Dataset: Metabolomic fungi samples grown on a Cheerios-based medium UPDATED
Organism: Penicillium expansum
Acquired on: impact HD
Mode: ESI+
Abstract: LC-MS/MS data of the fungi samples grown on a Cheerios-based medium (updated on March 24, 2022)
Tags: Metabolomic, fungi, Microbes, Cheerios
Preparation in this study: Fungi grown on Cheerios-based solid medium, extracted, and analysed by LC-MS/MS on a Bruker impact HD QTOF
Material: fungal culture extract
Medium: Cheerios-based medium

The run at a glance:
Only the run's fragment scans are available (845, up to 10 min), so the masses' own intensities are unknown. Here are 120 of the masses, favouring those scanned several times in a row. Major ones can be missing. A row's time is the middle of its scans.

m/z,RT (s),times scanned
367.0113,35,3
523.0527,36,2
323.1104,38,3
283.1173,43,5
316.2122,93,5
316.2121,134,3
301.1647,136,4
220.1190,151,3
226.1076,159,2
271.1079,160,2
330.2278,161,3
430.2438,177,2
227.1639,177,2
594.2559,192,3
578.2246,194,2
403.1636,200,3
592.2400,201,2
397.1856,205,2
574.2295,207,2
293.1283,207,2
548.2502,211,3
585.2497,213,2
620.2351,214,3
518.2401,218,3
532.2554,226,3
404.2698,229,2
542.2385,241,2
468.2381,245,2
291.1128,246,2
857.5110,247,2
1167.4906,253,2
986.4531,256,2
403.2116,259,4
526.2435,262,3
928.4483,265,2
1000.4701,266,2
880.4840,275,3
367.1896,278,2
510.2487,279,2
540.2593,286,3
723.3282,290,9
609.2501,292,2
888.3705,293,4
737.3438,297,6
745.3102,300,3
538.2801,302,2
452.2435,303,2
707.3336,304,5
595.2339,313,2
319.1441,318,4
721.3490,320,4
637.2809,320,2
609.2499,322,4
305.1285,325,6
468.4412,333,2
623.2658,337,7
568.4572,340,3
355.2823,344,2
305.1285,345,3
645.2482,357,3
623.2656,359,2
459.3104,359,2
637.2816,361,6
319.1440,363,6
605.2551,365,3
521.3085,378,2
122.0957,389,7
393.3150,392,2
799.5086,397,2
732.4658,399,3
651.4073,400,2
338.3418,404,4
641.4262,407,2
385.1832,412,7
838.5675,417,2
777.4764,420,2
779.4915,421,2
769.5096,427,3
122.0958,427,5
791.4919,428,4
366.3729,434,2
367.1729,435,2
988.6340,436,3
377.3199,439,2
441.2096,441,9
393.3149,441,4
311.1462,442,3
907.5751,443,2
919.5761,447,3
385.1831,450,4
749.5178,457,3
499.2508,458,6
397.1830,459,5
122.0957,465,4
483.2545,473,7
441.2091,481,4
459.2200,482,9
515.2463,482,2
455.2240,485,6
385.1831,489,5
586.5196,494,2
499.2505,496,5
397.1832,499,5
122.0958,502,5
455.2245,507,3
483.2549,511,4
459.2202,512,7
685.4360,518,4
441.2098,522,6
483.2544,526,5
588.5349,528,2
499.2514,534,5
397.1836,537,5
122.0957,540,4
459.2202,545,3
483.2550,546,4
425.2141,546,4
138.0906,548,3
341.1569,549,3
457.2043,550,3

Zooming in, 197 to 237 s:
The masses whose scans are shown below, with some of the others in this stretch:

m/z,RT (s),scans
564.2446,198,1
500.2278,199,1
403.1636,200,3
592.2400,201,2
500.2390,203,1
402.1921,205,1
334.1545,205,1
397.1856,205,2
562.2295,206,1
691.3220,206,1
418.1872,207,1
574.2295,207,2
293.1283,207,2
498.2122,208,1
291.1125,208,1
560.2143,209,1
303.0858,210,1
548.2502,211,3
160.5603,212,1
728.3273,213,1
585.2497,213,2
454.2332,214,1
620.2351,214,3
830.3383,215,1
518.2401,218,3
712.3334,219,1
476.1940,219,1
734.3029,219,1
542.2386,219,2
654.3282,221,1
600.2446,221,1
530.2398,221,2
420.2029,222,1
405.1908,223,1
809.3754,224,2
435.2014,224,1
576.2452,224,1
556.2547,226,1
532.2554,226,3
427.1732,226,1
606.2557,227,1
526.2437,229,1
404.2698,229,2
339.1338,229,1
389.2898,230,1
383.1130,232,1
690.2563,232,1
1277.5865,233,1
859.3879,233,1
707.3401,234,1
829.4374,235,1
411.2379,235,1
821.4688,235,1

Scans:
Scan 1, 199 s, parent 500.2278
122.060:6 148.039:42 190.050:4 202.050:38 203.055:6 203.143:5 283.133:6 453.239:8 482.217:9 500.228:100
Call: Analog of 7-deacetylpyripyropene A (CC(=O)OCC1(C)C(OC(C)=O)CCC2(C)C1CC(O)C1(C)Oc3cc(-c4cccnc4)oc(=O)c3C(O)C21); mass difference -42.0106, -C2H2O. So [M+H]+ of C27H33NO8. Treat the relationship as a lead only.
Peak formulas, by exact mass:
122.060 = C7H8NO+
148.039 = C8H6NO2+
190.050 = C10H8NO3+
202.050 = C11H8NO3+
203.143 = C14H19O+
283.133 = C18H19O3+
482.217 = C27H32NO7+
500.228 = precursor

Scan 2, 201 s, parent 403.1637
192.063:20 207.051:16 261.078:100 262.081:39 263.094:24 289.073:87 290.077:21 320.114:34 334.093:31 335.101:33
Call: Precursor loses C5H8 to 335.101.

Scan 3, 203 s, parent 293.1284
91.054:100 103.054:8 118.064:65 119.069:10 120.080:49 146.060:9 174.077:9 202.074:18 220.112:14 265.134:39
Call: Tentatively 3-benzyl-6-(phenylmethylidene)piperazine-2,5-dione, O=C1NC(Cc2ccccc2)C(=O)NC1=Cc1ccccc1 (C18H16N2O2, [M+H]+). Estimated probability 0.56.
Ranked candidates for C18H16N2O2 [M+H]+:
3-benzyl-6-(phenylmethylidene)piperazine-2,5-dione, O=C1NC(Cc2ccccc2)C(=O)NC1=Cc1ccccc1, p=0.56
not listed, p=0.44
Peak formulas, by exact mass:
91.054 = C7H7+
103.054 = C8H7+
118.064 = C8H8N+
120.080 = C8H10N+
146.060 = C9H8NO+
202.074 = C11H10N2O2+•
220.112 = C16H14N+
265.134 = C17H17N2O+

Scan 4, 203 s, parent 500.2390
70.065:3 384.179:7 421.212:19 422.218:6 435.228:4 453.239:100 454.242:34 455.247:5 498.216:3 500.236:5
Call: Tentative composition C26H34N3O7+.

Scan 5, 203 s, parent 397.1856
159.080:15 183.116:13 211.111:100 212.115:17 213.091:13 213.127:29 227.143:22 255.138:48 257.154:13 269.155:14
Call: C20H29O8+; most likely C20H28O8 as [M+H]+. No structure assigned. Estimated probability 0.99.
Peak formulas, by exact mass:
159.080 = C11H11O+
183.116 = C14H15+
211.111 = C15H15O+
213.091 = C14H13O2+
213.127 = C15H17O+
227.143 = C16H19O+
255.138 = C17H19O2+
257.154 = C17H21O2+

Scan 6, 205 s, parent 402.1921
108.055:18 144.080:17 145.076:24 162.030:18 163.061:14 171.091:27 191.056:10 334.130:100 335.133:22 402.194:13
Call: C23H24N5O2+; most likely C23H23N5O2 as [M+H]+. No structure assigned. Estimated probability 0.92.
Ranked candidates for C23H23N5O2 [M+H]+:
C=CC(C)(C)n1cnc(C=C2NC(=O)C3Cc4c([nH]c5ccccc45)CN3C2=O)c1 (in silico), p=0.06
C=CC(C)(C)C12C=c3c(O)nc(=Cc4cnc[nH]4)c(=O)n3C1N(C)c1ccccc12 (in silico), p=0.05
not listed, p=0.89
Peak formulas, by exact mass:
108.055 = C5H6N3+
144.080 = C10H10N+
145.076 = C9H9N2+
162.030 = C7H4N3O2+
163.061 = C7H7N4O+
171.091 = C11H11N2+
191.056 = C8H7N4O2+
334.130 = C18H16N5O2+
402.194 = precursor

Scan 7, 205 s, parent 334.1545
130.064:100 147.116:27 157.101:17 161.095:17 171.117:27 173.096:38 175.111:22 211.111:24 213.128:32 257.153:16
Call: Small ions: 157.101 C12H13+, 147.116 C11H15+, 130.064 C9H8N+. Often a marker: 130.064 (indole methylene); isomers are possible.

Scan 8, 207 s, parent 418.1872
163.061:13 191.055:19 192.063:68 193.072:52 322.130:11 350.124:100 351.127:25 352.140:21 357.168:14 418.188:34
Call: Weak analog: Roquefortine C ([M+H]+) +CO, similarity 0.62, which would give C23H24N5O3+. Precursor loses C5H8 to 350.124.

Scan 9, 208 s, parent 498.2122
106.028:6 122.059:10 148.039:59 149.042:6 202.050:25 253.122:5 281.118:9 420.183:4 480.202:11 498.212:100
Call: C27H32NO8+; most likely C27H31NO8 as [M+H]+. No structure assigned. Estimated probability 0.95.
Ranked candidates for C27H31NO8 [M+H]+:
CC(=O)OC1CCC2(C)C(CC(OC(C)=O)C3Oc4cc(-c5cccnc5)oc(=O)c4C(O)C32)C1C, p=0.15
CC(=O)OCC1(C)C(=O)CCC2(C)C1CC(O)C1(C)Oc3cc(-c4cccnc4)oc(=O)c3C(O)C21 (in silico), p=0.12
not listed, p=0.73
Peak formulas, by exact mass:
106.028 = C6H4NO+
122.059 = C7H8NO+
148.039 = C8H6NO2+
202.050 = C11H8NO3+
253.122 = C17H17O2+
480.202 = C27H30NO7+
498.212 = precursor

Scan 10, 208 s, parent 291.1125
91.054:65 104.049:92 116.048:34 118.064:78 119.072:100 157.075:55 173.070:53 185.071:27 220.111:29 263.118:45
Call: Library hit: Piperafizine B; C18H14N2O2; [M+H]+; O=c1[nH]c(=Cc2ccccc2)c(=O)[nH]c1=Cc1ccccc1.
Peak formulas, by exact mass:
91.054 = C7H7+ benzyl/tropylium
104.049 = C7H6N+
116.048 = C8H6N+
118.064 = C8H8N+
119.072 = C8H9N+•
157.075 = C10H9N2+
173.070 = C10H9N2O+
185.071 = C11H9N2O+
220.111 = C16H14N+
263.118 = C17H15N2O+

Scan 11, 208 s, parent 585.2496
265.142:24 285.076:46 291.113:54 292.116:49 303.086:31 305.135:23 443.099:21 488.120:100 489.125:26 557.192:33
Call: Tentative composition C36H33N4O4+. Another ion of the same compound would help confirm this. Estimated probability 0.55.
Peak formulas, by exact mass:
265.142 = C15H21O4+
285.076 = C17H9N4O+
291.113 = C18H15N2O2+
292.116 = C13H16N4O4+•
303.086 = C17H11N4O2+
305.135 = C15H19N3O4+•
443.099 = C28H15N2O4+

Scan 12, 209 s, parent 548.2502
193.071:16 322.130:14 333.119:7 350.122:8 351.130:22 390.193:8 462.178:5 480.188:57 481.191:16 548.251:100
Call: Precursor loses C5H8 to 480.188.

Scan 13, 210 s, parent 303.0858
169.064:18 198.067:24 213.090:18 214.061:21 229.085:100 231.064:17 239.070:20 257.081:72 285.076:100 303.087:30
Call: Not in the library, but it fragments like barceloneic acid A (COc1cc(O)c(Oc2cc(C)cc(O)c2C(=O)O)c(CO)c1) offset by -18.0106 = -H2O. That gives C16H15O6+. Suggests water lost: an anhydro form, or an in-source dehydration ion of the same compound. The formula is firmer than the structure.
Peak formulas, by exact mass:
169.064 = C12H9O+
198.067 = C13H10O2+•
213.090 = C14H13O2+
214.061 = C13H10O3+•
229.085 = C14H13O3+
231.064 = C13H11O4+
239.070 = C15H11O3+
257.081 = C15H13O4+
285.076 = C16H13O5+
303.087 = precursor

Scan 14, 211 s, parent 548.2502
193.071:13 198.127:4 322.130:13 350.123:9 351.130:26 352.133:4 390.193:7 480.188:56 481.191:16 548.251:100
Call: Precursor loses C5H8 to 480.188.

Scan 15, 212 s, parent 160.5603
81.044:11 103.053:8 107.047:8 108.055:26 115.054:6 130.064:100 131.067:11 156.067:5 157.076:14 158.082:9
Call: No annotation.

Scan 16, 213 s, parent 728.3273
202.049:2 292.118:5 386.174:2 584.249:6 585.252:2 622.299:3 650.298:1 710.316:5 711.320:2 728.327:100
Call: Best formula C37H44F3N5O7 as [M+H]+; not identified further.
Peak formulas, by exact mass:
202.049 = C11H8NO3+
710.316 = C37H43F3N5O6+
728.327 = precursor

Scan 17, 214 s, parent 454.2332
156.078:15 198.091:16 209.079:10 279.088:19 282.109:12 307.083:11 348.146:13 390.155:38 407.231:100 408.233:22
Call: Tentative composition C25H32N3O5+. Estimated probability 0.55.
Ranked candidates for C25H31N3O5 [M+H]+:
Citrinalin B, CC1(C)CC(=O)c2c(ccc3c2NC(=O)C32CC3([N+](=O)[O-])CN4CCCC4CC3C2(C)C)O1, p=0.39
not listed, p=0.61
Peak formulas, by exact mass:
198.091 = C13H12NO+
209.079 = C11H13O4+
279.088 = C17H13NO3+•
282.109 = C12H16N3O5+
307.083 = C18H13NO4+•
348.146 = C21H20N2O3+•
390.155 = C23H22N2O4+•

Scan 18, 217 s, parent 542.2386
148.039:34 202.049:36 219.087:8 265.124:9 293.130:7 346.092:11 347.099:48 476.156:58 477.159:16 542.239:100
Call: Tentative composition C29H36NO9+. Estimated probability 0.83.
Peak formulas, by exact mass:
148.039 = C8H6NO2+
202.049 = C11H8NO3+
219.087 = C12H13NO3+•
293.130 = C23H17+
346.092 = C17H16NO7+
347.099 = C17H17NO7+•
542.239 = precursor

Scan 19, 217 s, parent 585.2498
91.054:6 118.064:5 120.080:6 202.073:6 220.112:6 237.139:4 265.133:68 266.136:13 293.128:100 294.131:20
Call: The ion at 293.128 would be the monomer if this is a proton-bound dimer. Candidate ion formulas, none certain: C23H41N2O15+ 0.38. Small ions: 120.080 C8H10N+, 91.054 C7H7+.

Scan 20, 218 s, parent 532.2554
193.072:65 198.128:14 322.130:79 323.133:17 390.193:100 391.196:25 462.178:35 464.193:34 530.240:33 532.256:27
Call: Precursor loses C5H8 to 464.193.

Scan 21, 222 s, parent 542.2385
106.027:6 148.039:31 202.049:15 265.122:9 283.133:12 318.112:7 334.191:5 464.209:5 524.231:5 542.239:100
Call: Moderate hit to 7-deacetylpyripyropene A, CC(=O)OCC1(C)C(OC(C)=O)CCC2(C)C1CC(O)C1(C)Oc3cc(-c4cccnc4)oc(=O)c3C(O)C21; C29H35NO9 as [M+H]+. The formula is firmer than the structure.
Peak formulas, by exact mass:
148.039 = C8H6NO2+
202.049 = C11H8NO3+
265.122 = C18H17O2+
283.133 = C18H19O3+
318.112 = C20H16NO3+
542.239 = precursor

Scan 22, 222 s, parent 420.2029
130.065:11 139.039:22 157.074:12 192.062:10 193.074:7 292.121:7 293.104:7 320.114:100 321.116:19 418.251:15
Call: Tentative composition C23H26N5O3+. Estimated probability 0.55.
Ranked candidates for C23H25N5O3 [M+H]+:
Roquefortine I, C=CC(C)(C)C12CC3(OC)C(=O)NC(=Cc4cnc[nH]4)C(=O)N3C1Nc1ccccc12, p=0.35
roquefortine F, C=CC(C)(C)C12CC3C(O)=NC(=Cc4c[nH]cn4)C(=O)N3C1N(OC)c1ccccc12, p=0.14
not listed, p=0.51
Peak formulas, by exact mass:
130.065 = C9H8N+
139.039 = C7H7O3+

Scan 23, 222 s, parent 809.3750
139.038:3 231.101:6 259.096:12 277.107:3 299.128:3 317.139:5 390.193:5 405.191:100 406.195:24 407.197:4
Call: Tentative composition C44H57O14+. Estimated probability 0.69.
Peak formulas, by exact mass:
231.101 = C14H15O3+
259.096 = C15H15O4+
317.139 = C18H21O5+
405.191 = C22H29O7+

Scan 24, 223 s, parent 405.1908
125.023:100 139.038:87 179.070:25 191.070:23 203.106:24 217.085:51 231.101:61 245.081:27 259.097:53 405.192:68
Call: Best formula C22H28O7 as [M+H]+; not identified further.
Peak formulas, by exact mass:
125.023 = C6H5O3+
139.038 = C7H7O3+
179.070 = C10H11O3+
191.070 = C11H11O3+
203.106 = C13H15O2+
217.085 = C13H13O3+
231.101 = C14H15O3+
245.081 = C14H13O4+
259.097 = C15H15O4+
405.192 = precursor

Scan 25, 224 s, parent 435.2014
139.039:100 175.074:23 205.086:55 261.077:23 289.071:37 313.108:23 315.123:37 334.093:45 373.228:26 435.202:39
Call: C23H31O8+; most likely C23H30O8 as [M+H]+. No structure assigned. Estimated probability 0.94.
Ranked candidates for C23H30O8 [M+H]+:
Asteltoxin B, CCC1OC2OC(C3OC3C=CC=Cc3oc(=O)cc(OC)c3C)C(O)C2(C)C1(C)O, p=0.16
CCC1OC2OC3C(O)C(C=CC=Cc4oc(=O)cc(OC)c4C)OC3C2(C)C1(C)O, p=0.07
CCC1OC2(C)C(O)C(C3OC3C=CC=Cc3oc(=O)cc(OC)c3C)OC1(C)C2O (in silico), p=0.07
not listed, p=0.70
Peak formulas, by exact mass:
139.039 = C7H7O3+
175.074 = C11H11O2+
205.086 = C12H13O3+
435.202 = precursor

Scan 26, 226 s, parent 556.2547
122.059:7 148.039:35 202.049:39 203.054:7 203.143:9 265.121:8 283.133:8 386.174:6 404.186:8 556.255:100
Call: C30H38NO9+; most likely C30H37NO9 as [M+H]+. No structure assigned. Estimated probability 0.77.
Ranked candidates for C30H37NO9 [M+H]+:
CC(=O)OCC1(C)C(C)CCC2(C)C1CC(OC(=O)CO)C1(C)Oc3cc(-c4cccnc4)oc(=O)c3C(O)C21, p=0.10
CC(=O)OCC1(C)C(OC(C)=O)CCCCC2C1CC(O)C1(C)Oc3cc(-c4cccnc4)oc(=O)c3C(O)C21, p=0.07
CCC(=O)OCC1(C)C(OC(C)=O)CCC2(C)C1CC(O)C1(C)Oc3cc(-c4cccnc4)oc(=O)c3C(O)C21 (in silico), p=0.04
not listed, p=0.79
Peak formulas, by exact mass:
148.039 = C8H6NO2+
202.049 = C11H8NO3+
203.143 = C14H19O+
265.121 = C18H17O2+
283.133 = C18H19O3+
556.255 = precursor

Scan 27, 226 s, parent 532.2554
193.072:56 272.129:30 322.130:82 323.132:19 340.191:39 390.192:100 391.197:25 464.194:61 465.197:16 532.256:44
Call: Precursor loses C5H8 to 464.194.

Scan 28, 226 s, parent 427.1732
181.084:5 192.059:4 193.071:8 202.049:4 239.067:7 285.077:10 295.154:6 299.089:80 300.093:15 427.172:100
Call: Comes out with scan 24, and the two masses fit one molecule, C22H28O7, as [M+H]+ there and [M+Na]+ here. Tentatively Asteltoxin C, COc1cc(=O)oc(C=CC=CC=CC2OC3OC(C)C(C)(O)C3(C)C2O)c1C or a related isomer (C22H28O7, [M+Na]+). Estimated probability 0.59.
Ranked candidates for C22H28O7 [M+Na]+:
Asteltoxin C, COc1cc(=O)oc(C=CC=CC=CC2OC3OC(C)C(C)(O)C3(C)C2O)c1C, p=0.45
not listed, p=0.55
Peak formulas, by exact mass:
181.084 = C10H13O3+
239.067 = C13H12NaO3+
295.154 = C16H23O5+
427.172 = precursor

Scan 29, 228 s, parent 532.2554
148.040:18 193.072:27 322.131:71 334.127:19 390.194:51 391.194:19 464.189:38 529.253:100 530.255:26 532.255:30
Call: Not annotated.

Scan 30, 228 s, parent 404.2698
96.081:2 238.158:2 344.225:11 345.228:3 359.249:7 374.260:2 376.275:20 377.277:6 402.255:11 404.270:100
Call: Precursor loses CO to 376.275, CH3NO to 359.249. Small ions: 96.081 C6H10N+.

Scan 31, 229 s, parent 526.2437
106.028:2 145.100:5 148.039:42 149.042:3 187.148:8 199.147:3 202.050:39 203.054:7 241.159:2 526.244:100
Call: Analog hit: 7-deacetylpyripyropene A | CC(=O)OCC1(C)C(OC(C)=O)CCC2(C)C1CC(O)C1(C)Oc3cc(-c4cccnc4)oc(=O)c3C(O)C21 | [M+H]+ | delta -15.9949 | -O. Ion C29H36NO8+, neutral C29H35NO8. Treat the relationship as a lead only.
Peak formulas, by exact mass:
106.028 = C6H4NO+
145.100 = C11H13+
148.039 = C8H6NO2+
187.148 = C14H19+
199.147 = C15H19+
202.050 = C11H8NO3+
241.159 = C17H21O+
526.244 = precursor

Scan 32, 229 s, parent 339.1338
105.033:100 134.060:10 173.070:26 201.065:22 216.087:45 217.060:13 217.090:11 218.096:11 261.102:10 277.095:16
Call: C19H19N2O4+; most likely C19H18N2O4 as [M+H]+. No structure assigned. Estimated probability 0.78.
Peak formulas, by exact mass:
105.033 = C7H5O+
134.060 = C8H8NO+
173.070 = C10H9N2O+
201.065 = C11H9N2O2+
217.060 = C11H9N2O3+
218.096 = C16H12N+
261.102 = C17H13N2O+
277.095 = C17H13N2O2+

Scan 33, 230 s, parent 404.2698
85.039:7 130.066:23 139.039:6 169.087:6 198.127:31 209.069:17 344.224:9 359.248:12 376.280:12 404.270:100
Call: Precursor loses CH3NO to 359.248. Small ions: 139.039 C7H7O3+, 85.039 C3H5N2O+.

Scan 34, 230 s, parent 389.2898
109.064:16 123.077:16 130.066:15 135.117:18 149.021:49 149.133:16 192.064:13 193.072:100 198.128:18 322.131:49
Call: Small ions: 149.133 C11H17+, 135.117 C10H15+.

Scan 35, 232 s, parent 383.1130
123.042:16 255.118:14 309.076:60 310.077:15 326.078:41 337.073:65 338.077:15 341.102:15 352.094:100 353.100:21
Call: Tentative composition C21H19O7+. Estimated probability 0.77.
Peak formulas, by exact mass:
309.076 = C18H13O5+
326.078 = C18H14O6+•
341.102 = C19H17O6+
352.094 = C20H16O6+•

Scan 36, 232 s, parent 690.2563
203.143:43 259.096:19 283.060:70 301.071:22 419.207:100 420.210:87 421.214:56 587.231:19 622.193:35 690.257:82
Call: Candidate ion formulas, none certain: C36H41N3O9P+ 0.21. Precursor loses C5H8 to 622.193.

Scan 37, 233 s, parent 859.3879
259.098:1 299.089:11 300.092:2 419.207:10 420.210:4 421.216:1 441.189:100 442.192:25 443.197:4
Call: The ion is C46H60NaO14+. Estimated probability 0.98.
Peak formulas, by exact mass:
419.207 = C23H31O7+

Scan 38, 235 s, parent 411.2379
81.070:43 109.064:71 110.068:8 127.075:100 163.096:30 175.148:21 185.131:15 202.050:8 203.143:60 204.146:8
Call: Tentative composition C22H35O7+. Estimated probability 0.63.
Peak formulas, by exact mass:
81.070 = C6H9+
109.064 = C7H9O+
127.075 = C7H11O2+
163.096 = C7H15O4+
175.148 = C13H19+
185.131 = C14H17+
203.143 = C14H19O+

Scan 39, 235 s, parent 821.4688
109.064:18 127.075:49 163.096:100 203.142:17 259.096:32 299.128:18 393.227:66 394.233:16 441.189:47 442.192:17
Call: Small ions: 127.075 C7H11O2+.

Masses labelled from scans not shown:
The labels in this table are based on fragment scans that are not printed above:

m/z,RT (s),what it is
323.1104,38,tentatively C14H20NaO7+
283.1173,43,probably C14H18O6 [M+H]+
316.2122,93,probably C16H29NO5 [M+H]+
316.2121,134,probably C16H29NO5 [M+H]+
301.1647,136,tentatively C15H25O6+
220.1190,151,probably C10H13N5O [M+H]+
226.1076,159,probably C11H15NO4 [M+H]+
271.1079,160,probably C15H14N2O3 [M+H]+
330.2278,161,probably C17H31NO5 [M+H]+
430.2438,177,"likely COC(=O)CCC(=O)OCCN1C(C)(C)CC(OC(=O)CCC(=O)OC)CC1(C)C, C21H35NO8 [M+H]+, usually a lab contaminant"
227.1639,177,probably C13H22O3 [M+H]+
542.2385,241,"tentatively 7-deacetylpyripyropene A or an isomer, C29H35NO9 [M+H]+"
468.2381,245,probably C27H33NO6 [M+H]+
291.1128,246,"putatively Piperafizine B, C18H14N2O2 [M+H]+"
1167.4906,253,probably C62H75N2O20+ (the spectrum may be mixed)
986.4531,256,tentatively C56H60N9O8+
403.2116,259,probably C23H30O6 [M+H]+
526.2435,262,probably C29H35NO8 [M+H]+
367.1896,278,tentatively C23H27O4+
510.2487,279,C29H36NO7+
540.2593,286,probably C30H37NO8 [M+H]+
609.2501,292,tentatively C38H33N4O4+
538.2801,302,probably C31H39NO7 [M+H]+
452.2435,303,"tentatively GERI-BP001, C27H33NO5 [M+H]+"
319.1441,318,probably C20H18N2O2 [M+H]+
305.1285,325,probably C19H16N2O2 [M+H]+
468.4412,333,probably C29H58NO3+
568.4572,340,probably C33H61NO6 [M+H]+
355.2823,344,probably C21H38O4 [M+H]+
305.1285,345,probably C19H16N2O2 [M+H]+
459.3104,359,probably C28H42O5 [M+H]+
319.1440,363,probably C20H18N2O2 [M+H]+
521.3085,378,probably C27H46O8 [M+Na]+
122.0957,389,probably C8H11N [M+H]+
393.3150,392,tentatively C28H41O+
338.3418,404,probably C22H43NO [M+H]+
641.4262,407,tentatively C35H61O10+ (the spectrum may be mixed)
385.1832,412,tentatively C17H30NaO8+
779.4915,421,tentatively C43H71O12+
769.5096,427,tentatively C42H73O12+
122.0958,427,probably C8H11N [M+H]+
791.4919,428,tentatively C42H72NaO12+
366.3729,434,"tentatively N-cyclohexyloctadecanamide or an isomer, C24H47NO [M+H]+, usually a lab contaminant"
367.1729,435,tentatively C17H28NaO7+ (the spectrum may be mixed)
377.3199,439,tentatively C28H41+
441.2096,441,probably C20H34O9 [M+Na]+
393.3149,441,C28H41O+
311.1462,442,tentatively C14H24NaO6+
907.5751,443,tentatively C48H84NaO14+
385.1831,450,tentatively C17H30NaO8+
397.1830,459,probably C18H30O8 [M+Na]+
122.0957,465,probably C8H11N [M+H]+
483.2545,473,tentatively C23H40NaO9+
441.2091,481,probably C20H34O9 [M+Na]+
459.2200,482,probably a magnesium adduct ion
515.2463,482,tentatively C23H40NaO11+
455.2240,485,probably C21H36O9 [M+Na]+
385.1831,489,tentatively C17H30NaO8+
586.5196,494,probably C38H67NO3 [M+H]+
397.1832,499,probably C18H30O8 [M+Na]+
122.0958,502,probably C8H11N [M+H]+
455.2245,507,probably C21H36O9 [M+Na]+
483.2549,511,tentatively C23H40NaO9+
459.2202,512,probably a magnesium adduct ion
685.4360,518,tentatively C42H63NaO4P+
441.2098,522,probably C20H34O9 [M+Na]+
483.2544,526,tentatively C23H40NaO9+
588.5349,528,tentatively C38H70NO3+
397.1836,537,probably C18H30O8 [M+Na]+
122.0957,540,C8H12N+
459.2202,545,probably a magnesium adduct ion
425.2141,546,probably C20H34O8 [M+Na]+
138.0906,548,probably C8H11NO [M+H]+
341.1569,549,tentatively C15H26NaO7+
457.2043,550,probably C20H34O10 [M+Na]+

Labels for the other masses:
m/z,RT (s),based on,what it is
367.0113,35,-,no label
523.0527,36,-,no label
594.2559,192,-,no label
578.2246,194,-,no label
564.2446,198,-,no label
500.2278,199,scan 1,probably C27H33NO8 [M+H]+
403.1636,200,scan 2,no label
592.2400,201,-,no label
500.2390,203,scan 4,tentatively C26H34N3O7+
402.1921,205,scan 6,probably C23H23N5O2 [M+H]+
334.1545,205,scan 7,no label
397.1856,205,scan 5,probably C20H28O8 [M+H]+
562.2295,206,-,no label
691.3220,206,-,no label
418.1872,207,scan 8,no label
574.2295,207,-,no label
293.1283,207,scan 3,"tentatively 3-benzyl-6-(phenylmethylidene)piperazine-2,5-dione, C18H16N2O2 [M+H]+"
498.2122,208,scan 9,probably C27H31NO8 [M+H]+
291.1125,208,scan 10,"putatively Piperafizine B, C18H14N2O2 [M+H]+"
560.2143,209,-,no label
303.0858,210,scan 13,C16H15O6+
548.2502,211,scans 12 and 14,no label
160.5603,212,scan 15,no label
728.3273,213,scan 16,probably C37H44F3N5O7 [M+H]+
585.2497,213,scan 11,tentatively C36H33N4O4+
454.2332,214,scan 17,tentatively C25H32N3O5+
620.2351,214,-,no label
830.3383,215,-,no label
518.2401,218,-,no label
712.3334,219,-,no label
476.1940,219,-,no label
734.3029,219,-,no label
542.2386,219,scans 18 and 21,"tentatively 7-deacetylpyripyropene A or an isomer, C29H35NO9 [M+H]+"
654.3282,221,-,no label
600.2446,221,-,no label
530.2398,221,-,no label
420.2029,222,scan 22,tentatively C23H26N5O3+
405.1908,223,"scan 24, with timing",probably [M+H]+ of the molecule that gives 427.1732 (tentatively Asteltoxin C or an isomer)
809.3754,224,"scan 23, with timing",probably [2M+H]+ of the molecule that gives 427.1732 (tentatively Asteltoxin C or an isomer)
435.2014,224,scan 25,probably C23H30O8 [M+H]+
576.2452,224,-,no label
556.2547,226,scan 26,probably C30H37NO9 [M+H]+
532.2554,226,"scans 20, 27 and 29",no label
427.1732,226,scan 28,"tentatively Asteltoxin C or an isomer, C22H28O7 [M+Na]+"
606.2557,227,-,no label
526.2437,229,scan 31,probably C29H35NO8 [M+H]+
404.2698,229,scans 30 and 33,no label
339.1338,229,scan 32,probably C19H18N2O4 [M+H]+
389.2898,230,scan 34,no label
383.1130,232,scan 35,tentatively C21H19O7+
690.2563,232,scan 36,no label
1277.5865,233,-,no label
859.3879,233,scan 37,C46H60NaO14+
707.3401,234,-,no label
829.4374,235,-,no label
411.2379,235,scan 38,tentatively C22H35O7+
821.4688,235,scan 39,no label
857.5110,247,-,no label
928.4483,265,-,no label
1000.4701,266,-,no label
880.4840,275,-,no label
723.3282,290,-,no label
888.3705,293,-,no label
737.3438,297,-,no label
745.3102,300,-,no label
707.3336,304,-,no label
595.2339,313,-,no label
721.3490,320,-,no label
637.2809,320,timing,probably [2M+H]+ of the molecule that gives 319.1441 (C20H18N2O2)
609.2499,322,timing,probably [2M+H]+ of the molecule that gives 305.1285 (C19H16N2O2)
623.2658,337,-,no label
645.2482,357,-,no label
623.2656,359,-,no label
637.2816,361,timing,probably [2M+H]+ of the molecule that gives 319.1440 (C20H18N2O2)
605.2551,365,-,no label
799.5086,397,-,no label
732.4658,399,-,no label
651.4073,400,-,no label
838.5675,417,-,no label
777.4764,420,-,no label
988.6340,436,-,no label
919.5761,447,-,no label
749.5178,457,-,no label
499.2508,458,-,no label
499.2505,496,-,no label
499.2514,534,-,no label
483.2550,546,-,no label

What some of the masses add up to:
- At 226 s, 3 masses probably come from one molecule, tentatively Asteltoxin C or an isomer (C22H28O7): 427.1732 [M+Na]+, 405.1908 [M+H]+ and 809.3754 [2M+H]+.
- At 318 s, 2 masses probably come from one molecule, C20H18N2O2: 319.1441 [M+H]+ and 637.2809 [2M+H]+.
- At 325 s, 2 masses probably come from one molecule, C19H16N2O2: 305.1285 [M+H]+ and 609.2499 [2M+H]+.
- At 363 s, 2 masses probably come from one molecule, C20H18N2O2: 319.1440 [M+H]+ and 637.2816 [2M+H]+.